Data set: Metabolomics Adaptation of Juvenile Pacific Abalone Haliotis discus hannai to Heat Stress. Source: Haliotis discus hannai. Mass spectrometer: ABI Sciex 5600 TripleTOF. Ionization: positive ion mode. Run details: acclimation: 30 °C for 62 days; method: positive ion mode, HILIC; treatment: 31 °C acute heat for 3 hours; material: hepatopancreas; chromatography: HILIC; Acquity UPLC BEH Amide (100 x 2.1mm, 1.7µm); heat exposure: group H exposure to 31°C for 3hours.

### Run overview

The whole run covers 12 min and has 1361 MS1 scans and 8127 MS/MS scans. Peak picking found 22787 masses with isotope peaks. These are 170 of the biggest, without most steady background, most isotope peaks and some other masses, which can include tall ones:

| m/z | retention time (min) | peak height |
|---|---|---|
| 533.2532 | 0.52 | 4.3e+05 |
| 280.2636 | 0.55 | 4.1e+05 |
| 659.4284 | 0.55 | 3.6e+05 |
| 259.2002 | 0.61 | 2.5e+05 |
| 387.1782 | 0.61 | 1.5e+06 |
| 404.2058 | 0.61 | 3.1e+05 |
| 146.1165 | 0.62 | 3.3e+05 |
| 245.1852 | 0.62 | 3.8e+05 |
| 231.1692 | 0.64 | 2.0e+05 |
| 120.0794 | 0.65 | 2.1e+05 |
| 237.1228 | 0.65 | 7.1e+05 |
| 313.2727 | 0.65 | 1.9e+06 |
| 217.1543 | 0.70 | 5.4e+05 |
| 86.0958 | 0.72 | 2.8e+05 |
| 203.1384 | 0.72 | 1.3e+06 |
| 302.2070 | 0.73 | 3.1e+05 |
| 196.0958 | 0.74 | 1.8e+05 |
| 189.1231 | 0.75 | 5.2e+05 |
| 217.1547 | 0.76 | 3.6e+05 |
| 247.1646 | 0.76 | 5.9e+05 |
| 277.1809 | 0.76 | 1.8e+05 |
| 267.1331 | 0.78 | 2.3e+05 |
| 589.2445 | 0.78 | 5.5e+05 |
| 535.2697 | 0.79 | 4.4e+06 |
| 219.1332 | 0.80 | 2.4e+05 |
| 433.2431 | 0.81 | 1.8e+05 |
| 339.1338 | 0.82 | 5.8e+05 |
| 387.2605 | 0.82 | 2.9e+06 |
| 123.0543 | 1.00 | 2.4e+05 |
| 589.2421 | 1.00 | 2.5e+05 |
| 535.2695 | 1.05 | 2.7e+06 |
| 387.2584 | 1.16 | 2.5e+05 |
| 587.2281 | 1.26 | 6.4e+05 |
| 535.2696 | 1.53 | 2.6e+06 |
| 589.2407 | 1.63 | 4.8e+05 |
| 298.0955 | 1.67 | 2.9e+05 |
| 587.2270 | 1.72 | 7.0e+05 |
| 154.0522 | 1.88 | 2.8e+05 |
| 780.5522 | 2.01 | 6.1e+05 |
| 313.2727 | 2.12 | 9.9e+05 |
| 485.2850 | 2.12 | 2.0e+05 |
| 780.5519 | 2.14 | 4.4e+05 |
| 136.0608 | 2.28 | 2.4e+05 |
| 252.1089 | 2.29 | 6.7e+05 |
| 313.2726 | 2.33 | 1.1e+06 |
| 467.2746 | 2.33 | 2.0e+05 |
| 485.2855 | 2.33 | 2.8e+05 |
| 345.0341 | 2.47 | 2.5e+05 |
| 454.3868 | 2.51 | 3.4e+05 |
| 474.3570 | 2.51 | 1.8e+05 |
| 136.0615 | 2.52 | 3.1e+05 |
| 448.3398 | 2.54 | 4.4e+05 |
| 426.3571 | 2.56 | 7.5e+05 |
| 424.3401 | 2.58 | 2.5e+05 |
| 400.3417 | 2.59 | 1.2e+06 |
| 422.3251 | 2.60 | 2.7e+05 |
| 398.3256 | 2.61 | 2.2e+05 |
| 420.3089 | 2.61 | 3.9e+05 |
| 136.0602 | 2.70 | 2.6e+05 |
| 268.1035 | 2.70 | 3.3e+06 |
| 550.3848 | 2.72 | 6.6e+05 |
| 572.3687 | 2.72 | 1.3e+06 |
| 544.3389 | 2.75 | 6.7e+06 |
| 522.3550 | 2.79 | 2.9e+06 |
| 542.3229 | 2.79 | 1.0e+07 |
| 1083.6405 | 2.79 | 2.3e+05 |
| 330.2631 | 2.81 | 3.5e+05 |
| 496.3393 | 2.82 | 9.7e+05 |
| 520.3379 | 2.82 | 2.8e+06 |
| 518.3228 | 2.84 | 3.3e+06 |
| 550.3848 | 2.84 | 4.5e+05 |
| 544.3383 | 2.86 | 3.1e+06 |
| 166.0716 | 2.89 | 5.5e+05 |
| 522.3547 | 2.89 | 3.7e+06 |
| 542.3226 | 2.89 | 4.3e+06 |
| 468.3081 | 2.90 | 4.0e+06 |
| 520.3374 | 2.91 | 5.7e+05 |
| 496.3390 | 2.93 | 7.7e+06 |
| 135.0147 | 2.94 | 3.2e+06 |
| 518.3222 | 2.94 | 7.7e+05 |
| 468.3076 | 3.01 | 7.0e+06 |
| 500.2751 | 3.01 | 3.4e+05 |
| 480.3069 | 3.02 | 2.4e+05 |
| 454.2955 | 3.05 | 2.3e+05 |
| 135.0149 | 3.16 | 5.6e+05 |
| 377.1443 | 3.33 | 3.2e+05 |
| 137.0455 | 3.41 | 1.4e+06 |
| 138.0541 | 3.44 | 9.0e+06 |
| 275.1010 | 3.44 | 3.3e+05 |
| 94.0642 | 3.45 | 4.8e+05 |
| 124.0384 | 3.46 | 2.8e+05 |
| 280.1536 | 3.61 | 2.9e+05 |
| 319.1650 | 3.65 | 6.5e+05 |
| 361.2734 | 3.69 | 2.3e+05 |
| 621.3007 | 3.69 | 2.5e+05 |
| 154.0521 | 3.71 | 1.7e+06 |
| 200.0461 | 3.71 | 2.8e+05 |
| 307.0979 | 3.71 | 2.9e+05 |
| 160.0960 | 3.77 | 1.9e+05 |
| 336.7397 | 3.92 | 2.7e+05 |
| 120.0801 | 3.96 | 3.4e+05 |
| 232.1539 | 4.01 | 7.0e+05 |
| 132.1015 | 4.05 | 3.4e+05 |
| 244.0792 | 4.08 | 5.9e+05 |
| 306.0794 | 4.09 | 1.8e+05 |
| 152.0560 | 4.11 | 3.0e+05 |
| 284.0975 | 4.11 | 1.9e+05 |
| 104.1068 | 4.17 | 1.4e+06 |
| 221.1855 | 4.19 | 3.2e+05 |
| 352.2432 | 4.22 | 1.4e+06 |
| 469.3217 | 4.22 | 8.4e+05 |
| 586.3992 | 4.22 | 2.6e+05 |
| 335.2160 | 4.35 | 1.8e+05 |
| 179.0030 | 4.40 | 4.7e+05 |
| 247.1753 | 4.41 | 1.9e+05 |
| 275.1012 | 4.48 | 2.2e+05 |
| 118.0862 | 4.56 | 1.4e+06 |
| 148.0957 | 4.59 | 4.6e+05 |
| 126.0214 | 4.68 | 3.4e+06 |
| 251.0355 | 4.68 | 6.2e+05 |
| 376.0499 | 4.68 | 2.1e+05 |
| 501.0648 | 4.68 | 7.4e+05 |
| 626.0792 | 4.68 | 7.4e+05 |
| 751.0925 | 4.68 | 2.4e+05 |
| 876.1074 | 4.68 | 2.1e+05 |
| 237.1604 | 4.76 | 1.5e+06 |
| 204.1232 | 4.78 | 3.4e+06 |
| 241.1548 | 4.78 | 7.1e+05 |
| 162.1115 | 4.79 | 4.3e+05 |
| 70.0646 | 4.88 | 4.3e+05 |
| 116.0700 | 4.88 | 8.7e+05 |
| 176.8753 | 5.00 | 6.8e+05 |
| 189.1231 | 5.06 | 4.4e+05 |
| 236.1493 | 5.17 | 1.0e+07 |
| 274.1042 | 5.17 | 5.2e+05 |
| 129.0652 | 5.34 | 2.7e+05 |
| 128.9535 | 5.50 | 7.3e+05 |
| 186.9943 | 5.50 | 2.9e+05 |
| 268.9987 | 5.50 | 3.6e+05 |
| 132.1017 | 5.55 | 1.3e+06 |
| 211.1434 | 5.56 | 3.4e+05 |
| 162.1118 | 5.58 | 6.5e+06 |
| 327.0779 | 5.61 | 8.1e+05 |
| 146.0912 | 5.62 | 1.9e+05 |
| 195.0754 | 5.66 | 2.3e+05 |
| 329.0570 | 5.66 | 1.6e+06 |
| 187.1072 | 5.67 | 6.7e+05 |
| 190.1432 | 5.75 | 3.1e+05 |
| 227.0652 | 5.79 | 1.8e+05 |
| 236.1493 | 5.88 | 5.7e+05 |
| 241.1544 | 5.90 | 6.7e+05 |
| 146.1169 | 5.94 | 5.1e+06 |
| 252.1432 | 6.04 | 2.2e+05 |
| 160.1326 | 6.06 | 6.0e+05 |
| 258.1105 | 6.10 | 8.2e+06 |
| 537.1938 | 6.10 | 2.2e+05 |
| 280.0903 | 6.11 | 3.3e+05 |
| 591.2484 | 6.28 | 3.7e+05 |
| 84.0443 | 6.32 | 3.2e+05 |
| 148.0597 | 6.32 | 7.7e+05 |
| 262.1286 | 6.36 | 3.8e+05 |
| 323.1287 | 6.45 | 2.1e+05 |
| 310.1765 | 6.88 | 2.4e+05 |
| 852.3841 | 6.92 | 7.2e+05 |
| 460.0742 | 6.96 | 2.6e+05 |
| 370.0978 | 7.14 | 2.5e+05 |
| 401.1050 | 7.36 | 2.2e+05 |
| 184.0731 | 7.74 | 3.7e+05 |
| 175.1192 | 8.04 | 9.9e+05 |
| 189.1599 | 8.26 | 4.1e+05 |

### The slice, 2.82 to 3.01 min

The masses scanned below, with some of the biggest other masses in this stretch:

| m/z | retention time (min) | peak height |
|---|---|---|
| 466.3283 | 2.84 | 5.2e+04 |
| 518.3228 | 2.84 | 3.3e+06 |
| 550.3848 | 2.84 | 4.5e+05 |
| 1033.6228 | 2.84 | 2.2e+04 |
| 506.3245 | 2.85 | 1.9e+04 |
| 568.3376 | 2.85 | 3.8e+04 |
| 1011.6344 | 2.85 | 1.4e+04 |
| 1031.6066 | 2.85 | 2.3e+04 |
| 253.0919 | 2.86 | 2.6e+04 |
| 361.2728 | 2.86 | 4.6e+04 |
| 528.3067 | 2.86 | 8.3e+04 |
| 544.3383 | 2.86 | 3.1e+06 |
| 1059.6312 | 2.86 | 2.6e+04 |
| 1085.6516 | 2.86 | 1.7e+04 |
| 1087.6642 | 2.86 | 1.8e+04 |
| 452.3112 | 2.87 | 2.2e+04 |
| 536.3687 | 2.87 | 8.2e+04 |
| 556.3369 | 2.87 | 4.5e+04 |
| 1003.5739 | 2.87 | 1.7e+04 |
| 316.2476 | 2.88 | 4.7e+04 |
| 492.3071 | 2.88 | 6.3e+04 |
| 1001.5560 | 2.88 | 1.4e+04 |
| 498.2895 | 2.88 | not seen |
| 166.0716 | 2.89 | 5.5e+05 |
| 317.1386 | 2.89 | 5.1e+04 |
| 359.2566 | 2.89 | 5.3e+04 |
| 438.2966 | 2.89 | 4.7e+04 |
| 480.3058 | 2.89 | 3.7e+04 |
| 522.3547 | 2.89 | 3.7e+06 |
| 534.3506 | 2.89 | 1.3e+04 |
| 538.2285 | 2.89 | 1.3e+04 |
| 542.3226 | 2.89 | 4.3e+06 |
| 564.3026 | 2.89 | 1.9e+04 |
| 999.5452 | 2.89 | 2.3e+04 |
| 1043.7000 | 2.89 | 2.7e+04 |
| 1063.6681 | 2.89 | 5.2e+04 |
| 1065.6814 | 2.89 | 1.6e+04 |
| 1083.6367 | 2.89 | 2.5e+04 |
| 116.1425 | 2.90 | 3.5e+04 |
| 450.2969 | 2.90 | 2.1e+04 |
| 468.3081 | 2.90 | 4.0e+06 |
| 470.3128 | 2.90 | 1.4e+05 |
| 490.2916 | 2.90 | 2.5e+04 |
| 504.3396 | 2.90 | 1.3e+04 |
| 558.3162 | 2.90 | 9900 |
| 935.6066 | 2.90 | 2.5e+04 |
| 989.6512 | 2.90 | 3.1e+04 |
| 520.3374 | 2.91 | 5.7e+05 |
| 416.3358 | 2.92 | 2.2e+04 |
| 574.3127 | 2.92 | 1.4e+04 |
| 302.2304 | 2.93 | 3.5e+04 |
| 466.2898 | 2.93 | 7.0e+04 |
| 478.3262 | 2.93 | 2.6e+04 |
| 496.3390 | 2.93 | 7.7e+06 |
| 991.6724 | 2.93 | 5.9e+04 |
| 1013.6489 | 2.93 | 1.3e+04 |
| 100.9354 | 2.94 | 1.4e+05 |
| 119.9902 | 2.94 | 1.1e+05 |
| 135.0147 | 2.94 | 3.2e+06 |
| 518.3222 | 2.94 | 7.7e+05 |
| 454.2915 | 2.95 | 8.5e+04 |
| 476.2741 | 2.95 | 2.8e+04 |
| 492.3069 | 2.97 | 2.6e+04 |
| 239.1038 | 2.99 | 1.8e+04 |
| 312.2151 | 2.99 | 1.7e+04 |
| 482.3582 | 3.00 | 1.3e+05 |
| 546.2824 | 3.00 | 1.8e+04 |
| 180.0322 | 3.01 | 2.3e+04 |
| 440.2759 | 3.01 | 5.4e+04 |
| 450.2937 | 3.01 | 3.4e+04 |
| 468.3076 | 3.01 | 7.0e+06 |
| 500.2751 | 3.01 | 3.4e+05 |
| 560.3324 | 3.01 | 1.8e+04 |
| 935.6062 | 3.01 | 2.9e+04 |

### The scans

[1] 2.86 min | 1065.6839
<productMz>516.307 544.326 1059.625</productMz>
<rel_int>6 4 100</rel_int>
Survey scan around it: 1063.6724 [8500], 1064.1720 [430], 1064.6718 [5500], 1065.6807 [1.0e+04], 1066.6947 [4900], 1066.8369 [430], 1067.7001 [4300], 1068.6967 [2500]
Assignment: Composition C52H104N2NaO14P2+; not identified further. This ion alone may not settle the call.

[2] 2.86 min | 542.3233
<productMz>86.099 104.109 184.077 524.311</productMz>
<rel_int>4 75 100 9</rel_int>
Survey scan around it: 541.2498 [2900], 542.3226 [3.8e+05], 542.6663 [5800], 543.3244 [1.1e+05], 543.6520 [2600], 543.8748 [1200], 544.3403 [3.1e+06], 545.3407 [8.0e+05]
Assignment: LPC 20:5, C28H48NO7P, [M+H]+; lysophosphatidylcholine by its class-specific fragments. The chain is known only by its carbons and double bonds.
Peak assignments: 184.077 C12H10NO+; 104.109 C5H14NO+

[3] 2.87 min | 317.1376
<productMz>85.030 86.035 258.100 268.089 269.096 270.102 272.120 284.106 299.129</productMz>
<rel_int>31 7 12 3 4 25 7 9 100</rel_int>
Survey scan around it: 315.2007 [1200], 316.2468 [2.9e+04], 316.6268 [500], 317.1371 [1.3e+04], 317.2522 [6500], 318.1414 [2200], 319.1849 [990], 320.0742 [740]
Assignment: Neutral losses: H2O to 299.129. Small ions: 85.030 C4H5O2+.

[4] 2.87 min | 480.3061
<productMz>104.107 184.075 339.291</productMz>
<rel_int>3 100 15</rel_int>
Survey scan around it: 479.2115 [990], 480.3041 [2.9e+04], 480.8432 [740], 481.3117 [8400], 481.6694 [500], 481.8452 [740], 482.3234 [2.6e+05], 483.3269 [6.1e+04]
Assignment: Composition C23H47NO7P+; not identified further. Confidence 0.92. Class: Glycerophospholipids. This scan alone may not settle the call.
Peak assignments: 339.291 C21H39O3+ (loss of C2H8NO4P); 184.075 C5H15NO4P+

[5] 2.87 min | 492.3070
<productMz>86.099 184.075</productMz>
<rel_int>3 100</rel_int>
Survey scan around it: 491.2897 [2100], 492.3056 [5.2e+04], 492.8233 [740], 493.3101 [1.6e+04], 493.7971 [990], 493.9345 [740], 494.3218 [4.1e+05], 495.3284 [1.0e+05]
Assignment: Tentatively the lipid LPC 16:2 (C24H46NO7P, [M+H]+). This scan alone may not settle the call. Confidence 0.62.
Peak assignments: 184.075 C5H15NO4P+

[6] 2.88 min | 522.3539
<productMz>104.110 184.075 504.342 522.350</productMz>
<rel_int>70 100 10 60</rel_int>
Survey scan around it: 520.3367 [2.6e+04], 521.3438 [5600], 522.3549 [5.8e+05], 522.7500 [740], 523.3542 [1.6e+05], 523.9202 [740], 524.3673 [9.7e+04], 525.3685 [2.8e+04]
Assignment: [M+H]+ of LPC 18:1, C26H52NO7P; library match, given at the level the spectrum supports.
Peak assignments: 184.075 C5H15NO4P+

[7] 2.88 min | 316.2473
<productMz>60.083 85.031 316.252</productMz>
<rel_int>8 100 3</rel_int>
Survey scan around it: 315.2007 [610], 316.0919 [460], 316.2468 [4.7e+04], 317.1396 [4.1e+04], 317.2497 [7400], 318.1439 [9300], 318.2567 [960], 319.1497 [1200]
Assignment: Ion formula probably C17H34NO4+. This spectrum alone may not be enough to confirm it. Much of the strong signal is not assigned to this ion.

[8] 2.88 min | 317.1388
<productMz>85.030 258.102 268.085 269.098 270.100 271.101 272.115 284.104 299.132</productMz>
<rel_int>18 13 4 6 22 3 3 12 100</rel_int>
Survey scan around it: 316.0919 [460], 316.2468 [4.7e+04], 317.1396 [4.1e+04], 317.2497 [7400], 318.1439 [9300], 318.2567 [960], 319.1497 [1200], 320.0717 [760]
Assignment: Neutral losses: H2O to 299.132. Small ions: 85.030 C4H5O2+.

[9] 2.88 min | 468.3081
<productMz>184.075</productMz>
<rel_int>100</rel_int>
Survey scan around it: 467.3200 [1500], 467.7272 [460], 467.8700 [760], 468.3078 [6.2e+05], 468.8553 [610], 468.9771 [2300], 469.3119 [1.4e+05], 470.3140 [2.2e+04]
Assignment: Composition C22H47NO7P+; not identified further. Confidence 1.00. Class: Glycerophospholipids.
Peak assignments: 184.075 C5H15NO4P+

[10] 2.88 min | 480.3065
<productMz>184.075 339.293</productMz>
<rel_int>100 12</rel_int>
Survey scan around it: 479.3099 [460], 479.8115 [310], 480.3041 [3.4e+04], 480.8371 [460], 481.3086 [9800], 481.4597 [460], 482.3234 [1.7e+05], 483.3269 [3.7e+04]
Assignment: Composition C23H47NO7P+; not identified further. Confidence 0.94. Class: Glycerophospholipids.
Peak assignments: 339.293 C21H39O3+ (loss of C2H8NO4P); 184.075 C5H15NO4P+

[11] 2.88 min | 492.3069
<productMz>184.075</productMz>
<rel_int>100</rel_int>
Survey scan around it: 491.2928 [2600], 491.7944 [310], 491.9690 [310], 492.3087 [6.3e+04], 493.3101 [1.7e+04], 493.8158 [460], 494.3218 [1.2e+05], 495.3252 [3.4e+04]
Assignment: Tentatively the lipid LPC 16:2 (C24H46NO7P, [M+H]+). This scan alone may not settle the call. Confidence 0.62.
Peak assignments: 184.075 C5H15NO4P+

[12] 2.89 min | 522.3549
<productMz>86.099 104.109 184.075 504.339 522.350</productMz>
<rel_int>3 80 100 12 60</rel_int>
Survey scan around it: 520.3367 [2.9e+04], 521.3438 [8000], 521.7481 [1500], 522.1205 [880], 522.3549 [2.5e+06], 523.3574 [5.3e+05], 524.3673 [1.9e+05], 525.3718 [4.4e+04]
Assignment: lysophosphatidylcholine; LPC 18:1; C26H52NO7P; [M+H]+.
Peak assignments: 184.075 C5H15NO4P+; 104.109 C5H14NO+

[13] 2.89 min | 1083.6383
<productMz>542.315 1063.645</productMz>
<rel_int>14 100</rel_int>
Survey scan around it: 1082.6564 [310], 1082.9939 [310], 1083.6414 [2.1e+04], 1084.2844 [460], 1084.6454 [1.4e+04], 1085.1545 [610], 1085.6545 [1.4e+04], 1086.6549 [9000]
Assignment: Ion formula probably C56H97N2O14P2+. This ion alone may not settle the call.

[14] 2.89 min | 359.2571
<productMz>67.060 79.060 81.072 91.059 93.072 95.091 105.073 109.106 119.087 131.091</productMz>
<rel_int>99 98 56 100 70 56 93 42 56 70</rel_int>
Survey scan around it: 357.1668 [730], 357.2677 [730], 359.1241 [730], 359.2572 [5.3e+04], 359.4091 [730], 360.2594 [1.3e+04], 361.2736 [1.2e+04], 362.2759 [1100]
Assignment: Small ions: 119.087 C9H11+, 93.072 C7H9+, 81.072 C6H9+.

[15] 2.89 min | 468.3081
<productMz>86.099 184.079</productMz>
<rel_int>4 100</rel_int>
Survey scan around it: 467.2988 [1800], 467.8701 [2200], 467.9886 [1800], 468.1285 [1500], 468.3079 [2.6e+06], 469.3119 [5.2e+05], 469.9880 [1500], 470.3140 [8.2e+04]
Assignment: Composition C22H47NO7P+; not identified further. Confidence 1.00. Class: Glycerophospholipids.
Peak assignments: 184.079 C12H10NO+

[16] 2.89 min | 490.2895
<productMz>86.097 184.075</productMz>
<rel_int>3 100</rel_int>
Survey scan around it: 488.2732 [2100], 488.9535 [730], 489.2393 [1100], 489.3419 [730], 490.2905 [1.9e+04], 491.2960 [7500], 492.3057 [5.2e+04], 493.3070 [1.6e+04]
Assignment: Appears at about the same time as scan 9, and together they fit one molecule, C22H46NO7P, as [M+H]+ there and [M+Na]+ here. So this ion is probably C22H46NNaO7P+.

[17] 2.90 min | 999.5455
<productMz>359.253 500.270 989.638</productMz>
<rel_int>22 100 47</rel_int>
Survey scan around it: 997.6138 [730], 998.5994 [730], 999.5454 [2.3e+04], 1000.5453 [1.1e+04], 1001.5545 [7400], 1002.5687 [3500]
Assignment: Likely the lipid LPE 20:5 (C25H42NO7P, [2M+H]+). This ion alone may not settle the call. Confidence 0.72.

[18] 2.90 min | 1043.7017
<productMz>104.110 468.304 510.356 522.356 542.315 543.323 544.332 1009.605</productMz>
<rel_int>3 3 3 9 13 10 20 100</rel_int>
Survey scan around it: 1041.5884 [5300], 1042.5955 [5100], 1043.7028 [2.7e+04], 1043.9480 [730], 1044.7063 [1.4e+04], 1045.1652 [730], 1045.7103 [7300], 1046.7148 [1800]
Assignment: Ion formula probably C52H105N2O14P2+. This ion alone may not settle the call. Much of the strong signal is not assigned to this ion.

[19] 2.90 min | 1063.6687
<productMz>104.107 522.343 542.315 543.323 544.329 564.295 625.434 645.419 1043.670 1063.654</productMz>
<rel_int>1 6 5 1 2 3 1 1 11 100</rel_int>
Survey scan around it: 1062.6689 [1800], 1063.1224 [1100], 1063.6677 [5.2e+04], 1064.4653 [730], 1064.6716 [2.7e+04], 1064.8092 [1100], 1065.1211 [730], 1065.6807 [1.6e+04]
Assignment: Neutral losses: HF to 1043.670. Small ions: 104.107 C5H14NO+.

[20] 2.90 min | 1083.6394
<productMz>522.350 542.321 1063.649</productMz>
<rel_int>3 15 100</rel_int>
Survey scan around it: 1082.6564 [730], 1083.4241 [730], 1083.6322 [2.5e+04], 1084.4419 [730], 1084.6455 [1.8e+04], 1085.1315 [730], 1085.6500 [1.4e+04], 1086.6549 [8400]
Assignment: Composition C56H97N2O14P2+; not identified further. This ion alone may not settle the call. Much of the strong signal is not assigned to this ion.

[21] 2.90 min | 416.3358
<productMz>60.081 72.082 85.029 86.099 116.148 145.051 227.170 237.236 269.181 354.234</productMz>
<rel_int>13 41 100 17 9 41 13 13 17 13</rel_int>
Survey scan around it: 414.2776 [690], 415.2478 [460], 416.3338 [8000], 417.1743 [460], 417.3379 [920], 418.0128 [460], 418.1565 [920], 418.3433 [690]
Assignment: Fragments are those of a acylcarnitine. Mass fits CAR 16:0;O, C23H45NO5, as [M+H]+.
Peak assignments: 145.051 C6H9O4+; 86.099 C5H12N+; 85.029 C4H5O2+; 72.082 C4H10N+; 60.081 C3H10N+

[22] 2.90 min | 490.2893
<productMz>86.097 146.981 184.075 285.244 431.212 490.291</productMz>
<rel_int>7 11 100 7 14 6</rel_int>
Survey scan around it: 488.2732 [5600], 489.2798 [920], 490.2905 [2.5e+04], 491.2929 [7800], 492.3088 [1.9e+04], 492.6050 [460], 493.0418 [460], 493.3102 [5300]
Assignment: Appears at about the same time as scan 9, and together they fit one molecule, C22H46NO7P, as [M+H]+ there and [M+Na]+ here. So this ion is probably C22H46NNaO7P+.
Peak assignments: 490.291 precursor; 285.244 C17H33O3+; 86.097 C5H12N+

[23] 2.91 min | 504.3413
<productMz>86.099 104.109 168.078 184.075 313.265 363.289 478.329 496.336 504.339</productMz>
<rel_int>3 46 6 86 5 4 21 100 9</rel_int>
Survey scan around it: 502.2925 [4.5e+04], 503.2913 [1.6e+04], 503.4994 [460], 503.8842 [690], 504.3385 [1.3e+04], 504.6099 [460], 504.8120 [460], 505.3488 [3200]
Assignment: Ion formula probably C26H51NO6P+. This ion alone may not settle the call. Confidence 0.52.
Peak assignments: 478.329 C24H49NO6P+ (loss of C2H2); 184.075 C5H15NO4P+; 168.078 C5H15NO3P+; 104.109 C5H14NO+

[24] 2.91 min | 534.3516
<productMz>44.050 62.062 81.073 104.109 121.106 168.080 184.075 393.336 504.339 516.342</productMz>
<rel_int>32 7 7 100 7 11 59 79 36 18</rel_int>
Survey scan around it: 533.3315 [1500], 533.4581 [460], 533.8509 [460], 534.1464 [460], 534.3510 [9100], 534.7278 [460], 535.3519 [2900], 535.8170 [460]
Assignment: Composition C27H53NO7P+; not identified further. Confidence 0.90. Class: Glycerophospholipids.
Peak assignments: 184.075 C5H15NO4P+; 168.080 C5H15NO3P+; 104.109 C5H14NO+; 44.050 C2H6N+

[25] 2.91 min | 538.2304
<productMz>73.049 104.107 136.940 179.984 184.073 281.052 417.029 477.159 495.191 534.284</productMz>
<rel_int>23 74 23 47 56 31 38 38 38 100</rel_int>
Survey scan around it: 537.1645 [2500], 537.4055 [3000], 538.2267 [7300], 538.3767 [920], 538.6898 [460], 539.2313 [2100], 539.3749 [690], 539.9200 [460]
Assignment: Appears at about the same time as scan 17, and the two masses fit one molecule, C25H42NO7P, as [2M+H]+ there and [M+K]+ here. That would make the ion C25H42KNO7P+.
Peak assignments: 495.191 C23H37KO7P+ (loss of C2H5N); 184.073 C5H15NO4P+; 179.984 C2H8KNO4P+; 104.107 C5H14NO+

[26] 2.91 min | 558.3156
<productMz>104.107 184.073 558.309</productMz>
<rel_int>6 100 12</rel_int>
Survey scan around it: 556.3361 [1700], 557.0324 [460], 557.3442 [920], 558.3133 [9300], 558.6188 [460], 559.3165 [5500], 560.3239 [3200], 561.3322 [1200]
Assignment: Ion formula probably C28H49NO8P+. Confidence 0.51.
Peak assignments: 184.073 C5H15NO4P+; 104.107 C5H14NO+

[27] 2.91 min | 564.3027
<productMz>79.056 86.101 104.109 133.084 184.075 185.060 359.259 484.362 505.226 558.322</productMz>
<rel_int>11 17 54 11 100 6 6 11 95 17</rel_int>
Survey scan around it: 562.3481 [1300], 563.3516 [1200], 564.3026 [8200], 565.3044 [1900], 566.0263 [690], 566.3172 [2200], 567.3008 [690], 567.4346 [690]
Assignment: Appears at about the same time as scan 2, and together they fit one molecule, C28H48NO7P, as [M+H]+ there and [M+Na]+ here. So this ion is probably C28H48NNaO7P+.
Peak assignments: 104.109 C5H14NO+; 79.056 C6H7+

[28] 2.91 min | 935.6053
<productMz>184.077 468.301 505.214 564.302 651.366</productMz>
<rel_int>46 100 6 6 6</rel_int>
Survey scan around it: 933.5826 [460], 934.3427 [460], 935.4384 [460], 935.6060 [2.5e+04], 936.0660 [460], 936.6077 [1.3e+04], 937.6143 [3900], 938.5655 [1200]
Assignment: Elutes with scan 9, and the two masses fit one molecule, C22H46NO7P, as [M+H]+ there and [2M+H]+ here. Likely the lipid LPC 14:0 (C22H46NO7P, [2M+H]+). This ion alone may not settle the call. Confidence 0.79.
Peak assignments: 651.366 C28H61O12P2+; 184.077 C12H10NO+

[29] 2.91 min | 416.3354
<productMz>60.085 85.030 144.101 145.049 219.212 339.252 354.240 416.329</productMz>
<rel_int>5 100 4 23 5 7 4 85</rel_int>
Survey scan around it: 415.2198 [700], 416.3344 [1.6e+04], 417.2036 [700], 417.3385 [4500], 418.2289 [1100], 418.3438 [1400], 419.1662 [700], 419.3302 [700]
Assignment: Level 3: CAR 16:0;O | C23H45NO5 | [M+H]+.
Peak assignments: 219.212 C16H27+; 145.049 C6H9O4+; 85.030 C4H5O2+

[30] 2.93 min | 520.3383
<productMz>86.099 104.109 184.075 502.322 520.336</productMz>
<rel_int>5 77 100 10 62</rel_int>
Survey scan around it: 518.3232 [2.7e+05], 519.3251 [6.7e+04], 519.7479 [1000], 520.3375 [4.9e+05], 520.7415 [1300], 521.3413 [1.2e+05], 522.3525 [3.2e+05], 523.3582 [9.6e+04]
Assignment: lysophosphatidylcholine; LPC 18:2; C26H50NO7P; [M+H]+. Double-bond position and branching are not determined.
Peak assignments: 184.075 C5H15NO4P+; 104.109 C5H14NO+; 86.099 C5H12N+

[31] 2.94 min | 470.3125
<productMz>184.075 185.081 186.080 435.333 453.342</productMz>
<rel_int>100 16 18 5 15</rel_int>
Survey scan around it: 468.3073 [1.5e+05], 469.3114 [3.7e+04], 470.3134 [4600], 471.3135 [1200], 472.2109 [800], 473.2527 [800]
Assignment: Ion formula probably C22H47NO7P+. What was isolated is the M+2 isotope of that ion. Confidence 0.80.

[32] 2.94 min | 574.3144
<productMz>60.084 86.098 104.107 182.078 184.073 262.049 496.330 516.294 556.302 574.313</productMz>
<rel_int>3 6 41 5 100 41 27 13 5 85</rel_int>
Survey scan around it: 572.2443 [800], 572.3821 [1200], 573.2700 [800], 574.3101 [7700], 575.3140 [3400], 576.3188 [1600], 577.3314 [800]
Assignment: Ranked ion formulas (unconfirmed): C28H49NO9P+, score 0.55; C27H48N3O8S+, score 0.17. If right, neutral C28H48NO9P, [M+H]+. If C28H49NO9P+: assigned product ions: 262.049 C9H13NO6P+, 104.107 C5H14NO+, 86.098 C5H12N+.

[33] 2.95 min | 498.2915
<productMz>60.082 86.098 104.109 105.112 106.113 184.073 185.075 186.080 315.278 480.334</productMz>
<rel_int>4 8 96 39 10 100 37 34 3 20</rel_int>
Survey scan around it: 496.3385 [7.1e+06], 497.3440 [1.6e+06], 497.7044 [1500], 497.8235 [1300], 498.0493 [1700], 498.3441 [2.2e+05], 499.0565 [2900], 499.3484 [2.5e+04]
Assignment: Ion formula probably C26H45NO6P+. This ion alone may not settle the call. Confidence 0.70.
Peak assignments: 104.109 C5H14NO+; 86.098 C5H12N+

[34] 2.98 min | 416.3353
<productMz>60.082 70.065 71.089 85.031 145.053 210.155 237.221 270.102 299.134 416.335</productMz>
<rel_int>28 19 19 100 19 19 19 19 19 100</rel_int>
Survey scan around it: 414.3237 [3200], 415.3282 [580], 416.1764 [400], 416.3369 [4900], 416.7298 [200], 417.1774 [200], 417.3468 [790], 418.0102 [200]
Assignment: Small ions: 70.065 C4H8N+, 60.082 C3H10N+.

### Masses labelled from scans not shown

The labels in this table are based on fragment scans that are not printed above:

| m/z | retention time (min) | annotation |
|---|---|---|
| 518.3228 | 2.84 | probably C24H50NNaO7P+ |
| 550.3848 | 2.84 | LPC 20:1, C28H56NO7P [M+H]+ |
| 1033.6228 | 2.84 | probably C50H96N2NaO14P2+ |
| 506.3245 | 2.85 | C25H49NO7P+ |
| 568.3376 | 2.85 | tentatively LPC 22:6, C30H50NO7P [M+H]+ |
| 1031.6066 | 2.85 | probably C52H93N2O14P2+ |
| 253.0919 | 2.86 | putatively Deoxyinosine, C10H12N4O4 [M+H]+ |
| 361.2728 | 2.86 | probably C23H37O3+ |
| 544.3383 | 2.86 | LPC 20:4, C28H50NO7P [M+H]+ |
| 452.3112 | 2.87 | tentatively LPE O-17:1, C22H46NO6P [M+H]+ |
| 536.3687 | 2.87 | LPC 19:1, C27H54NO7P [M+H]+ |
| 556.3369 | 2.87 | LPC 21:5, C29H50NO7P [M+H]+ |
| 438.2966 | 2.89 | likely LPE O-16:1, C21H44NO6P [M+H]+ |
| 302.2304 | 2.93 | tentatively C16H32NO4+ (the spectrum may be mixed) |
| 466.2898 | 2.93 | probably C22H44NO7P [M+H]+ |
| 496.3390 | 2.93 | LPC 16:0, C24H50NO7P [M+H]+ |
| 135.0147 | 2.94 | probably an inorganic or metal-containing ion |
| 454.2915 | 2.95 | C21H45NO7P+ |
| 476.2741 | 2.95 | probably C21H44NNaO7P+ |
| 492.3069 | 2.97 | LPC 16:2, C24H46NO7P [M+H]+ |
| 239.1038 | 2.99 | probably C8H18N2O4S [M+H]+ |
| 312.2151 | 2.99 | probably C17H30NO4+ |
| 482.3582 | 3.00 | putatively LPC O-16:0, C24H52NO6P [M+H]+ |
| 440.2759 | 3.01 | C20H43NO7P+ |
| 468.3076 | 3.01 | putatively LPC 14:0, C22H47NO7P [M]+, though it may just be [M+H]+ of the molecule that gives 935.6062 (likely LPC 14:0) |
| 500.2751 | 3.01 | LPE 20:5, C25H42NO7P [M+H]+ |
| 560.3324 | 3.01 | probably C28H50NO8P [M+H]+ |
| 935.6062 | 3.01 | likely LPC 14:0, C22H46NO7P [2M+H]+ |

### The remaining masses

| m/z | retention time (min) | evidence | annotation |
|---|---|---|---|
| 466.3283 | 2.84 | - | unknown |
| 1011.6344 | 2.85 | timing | probably [2M+H]+ of the molecule that gives 506.3245 (C25H48NO7P) |
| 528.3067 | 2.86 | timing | probably [M+Na]+ of the molecule that gives 506.3245 (C25H48NO7P) |
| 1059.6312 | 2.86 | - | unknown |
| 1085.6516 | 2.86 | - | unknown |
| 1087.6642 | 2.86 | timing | probably [2M+H]+ of the molecule that gives 544.3383 (LPC 20:4) |
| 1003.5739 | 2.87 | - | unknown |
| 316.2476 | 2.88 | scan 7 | tentatively C17H34NO4+ (the spectrum may be mixed) |
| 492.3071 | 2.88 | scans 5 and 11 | tentatively LPC 16:2, C24H46NO7P [M+H]+ |
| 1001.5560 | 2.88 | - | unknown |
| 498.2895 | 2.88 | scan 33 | tentatively C26H45NO6P+ (not in the survey scan, so doubtful) |
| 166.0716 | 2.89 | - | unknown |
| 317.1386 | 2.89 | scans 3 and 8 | unknown |
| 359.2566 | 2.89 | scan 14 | unknown |
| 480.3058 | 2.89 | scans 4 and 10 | probably C23H47NO7P+ |
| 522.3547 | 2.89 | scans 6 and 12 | putatively LPC 18:1, C26H52NO7P [M+H]+ |
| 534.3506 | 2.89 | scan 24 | C27H53NO7P+ |
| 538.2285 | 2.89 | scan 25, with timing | probably [M+K]+ of the molecule that gives 999.5452 (likely LPE 20:5) |
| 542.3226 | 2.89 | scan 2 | LPC 20:5, C28H48NO7P [M+H]+ |
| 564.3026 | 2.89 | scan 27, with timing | probably [M+Na]+ of the molecule that gives 542.3226 (LPC 20:5) |
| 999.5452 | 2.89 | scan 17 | likely LPE 20:5, C25H42NO7P [2M+H]+ |
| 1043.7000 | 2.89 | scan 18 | tentatively C52H105N2O14P2+ (the spectrum may be mixed) |
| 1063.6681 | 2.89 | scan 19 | unknown |
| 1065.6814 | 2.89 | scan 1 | probably C52H104N2NaO14P2+ |
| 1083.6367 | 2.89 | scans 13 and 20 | tentatively C56H97N2O14P2+ |
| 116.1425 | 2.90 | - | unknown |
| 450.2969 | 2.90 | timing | probably [M+H-H2O]+ of the molecule that gives 935.6066 (likely LPC 14:0) |
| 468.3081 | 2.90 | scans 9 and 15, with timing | probably [M+H]+ of the molecule that gives 935.6066 (likely LPC 14:0) |
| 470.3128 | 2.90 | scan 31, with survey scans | probably an isotope peak of 468.3081 |
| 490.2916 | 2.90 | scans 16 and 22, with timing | probably [M+Na]+ of the molecule that gives 935.6066 (likely LPC 14:0) |
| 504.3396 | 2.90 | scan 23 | tentatively C26H51NO6P+ |
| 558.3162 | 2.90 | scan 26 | tentatively C28H49NO8P+ |
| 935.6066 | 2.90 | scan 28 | likely LPC 14:0, C22H46NO7P [2M+H]+ |
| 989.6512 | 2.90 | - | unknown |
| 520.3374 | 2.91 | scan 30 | LPC 18:2, C26H50NO7P [M+H]+ |
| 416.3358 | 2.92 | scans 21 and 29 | CAR 16:0;O, C23H45NO5 [M+H]+ |
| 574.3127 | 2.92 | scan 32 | unknown |
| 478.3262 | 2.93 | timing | probably [M+H-H2O]+ of the molecule that gives 496.3390 (LPC 16:0) |
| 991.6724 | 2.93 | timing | probably [2M+H]+ of the molecule that gives 496.3390 (LPC 16:0) |
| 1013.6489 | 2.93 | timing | probably [2M+Na]+ of the molecule that gives 496.3390 (LPC 16:0) |
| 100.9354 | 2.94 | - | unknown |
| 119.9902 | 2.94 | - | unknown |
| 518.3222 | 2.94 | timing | probably [M+Na]+ of the molecule that gives 496.3390 (LPC 16:0) |
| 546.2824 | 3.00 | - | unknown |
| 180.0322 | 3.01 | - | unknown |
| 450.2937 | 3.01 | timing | probably [M+H-H2O]+ of the molecule that gives 935.6062 (likely LPC 14:0) |

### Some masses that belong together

- At 2.85 min, 3 masses probably come from one molecule, C25H48NO7P: 506.3245 [M+H]+, 528.3067 [M+Na]+ and 1011.6344 [2M+H]+.
- At 2.86 min, 2 masses probably come from one molecule, LPC 20:4 (C28H50NO7P): 544.3383 [M+H]+ and 1087.6642 [2M+H]+.
- At 2.89 min, 2 masses probably come from one molecule, LPC 20:5 (C28H48NO7P): 542.3226 [M+H]+ and 564.3026 [M+Na]+.
- At 2.89 min, 2 masses probably come from one molecule, likely LPE 20:5 (C25H42NO7P): 999.5452 [2M+H]+ and 538.2285 [M+K]+.
- At 2.90 min, 4 masses probably come from one molecule, likely LPC 14:0 (C22H46NO7P): 935.6066 [2M+H]+, 468.3081 [M+H]+, 490.2916 [M+Na]+ and 450.2969 [M+H-H2O]+.
- At 2.93 min, 5 masses probably come from one molecule, LPC 16:0 (C24H50NO7P): 496.3390 [M+H]+, 518.3222 [M+Na]+, 478.3262 [M+H-H2O]+, 991.6724 [2M+H]+ and 1013.6489 [2M+Na]+.
- At 3.01 min, 2 masses probably come from one molecule, likely LPC 14:0 (C22H46NO7P): 935.6062 [2M+H]+ and 450.2937 [M+H-H2O]+.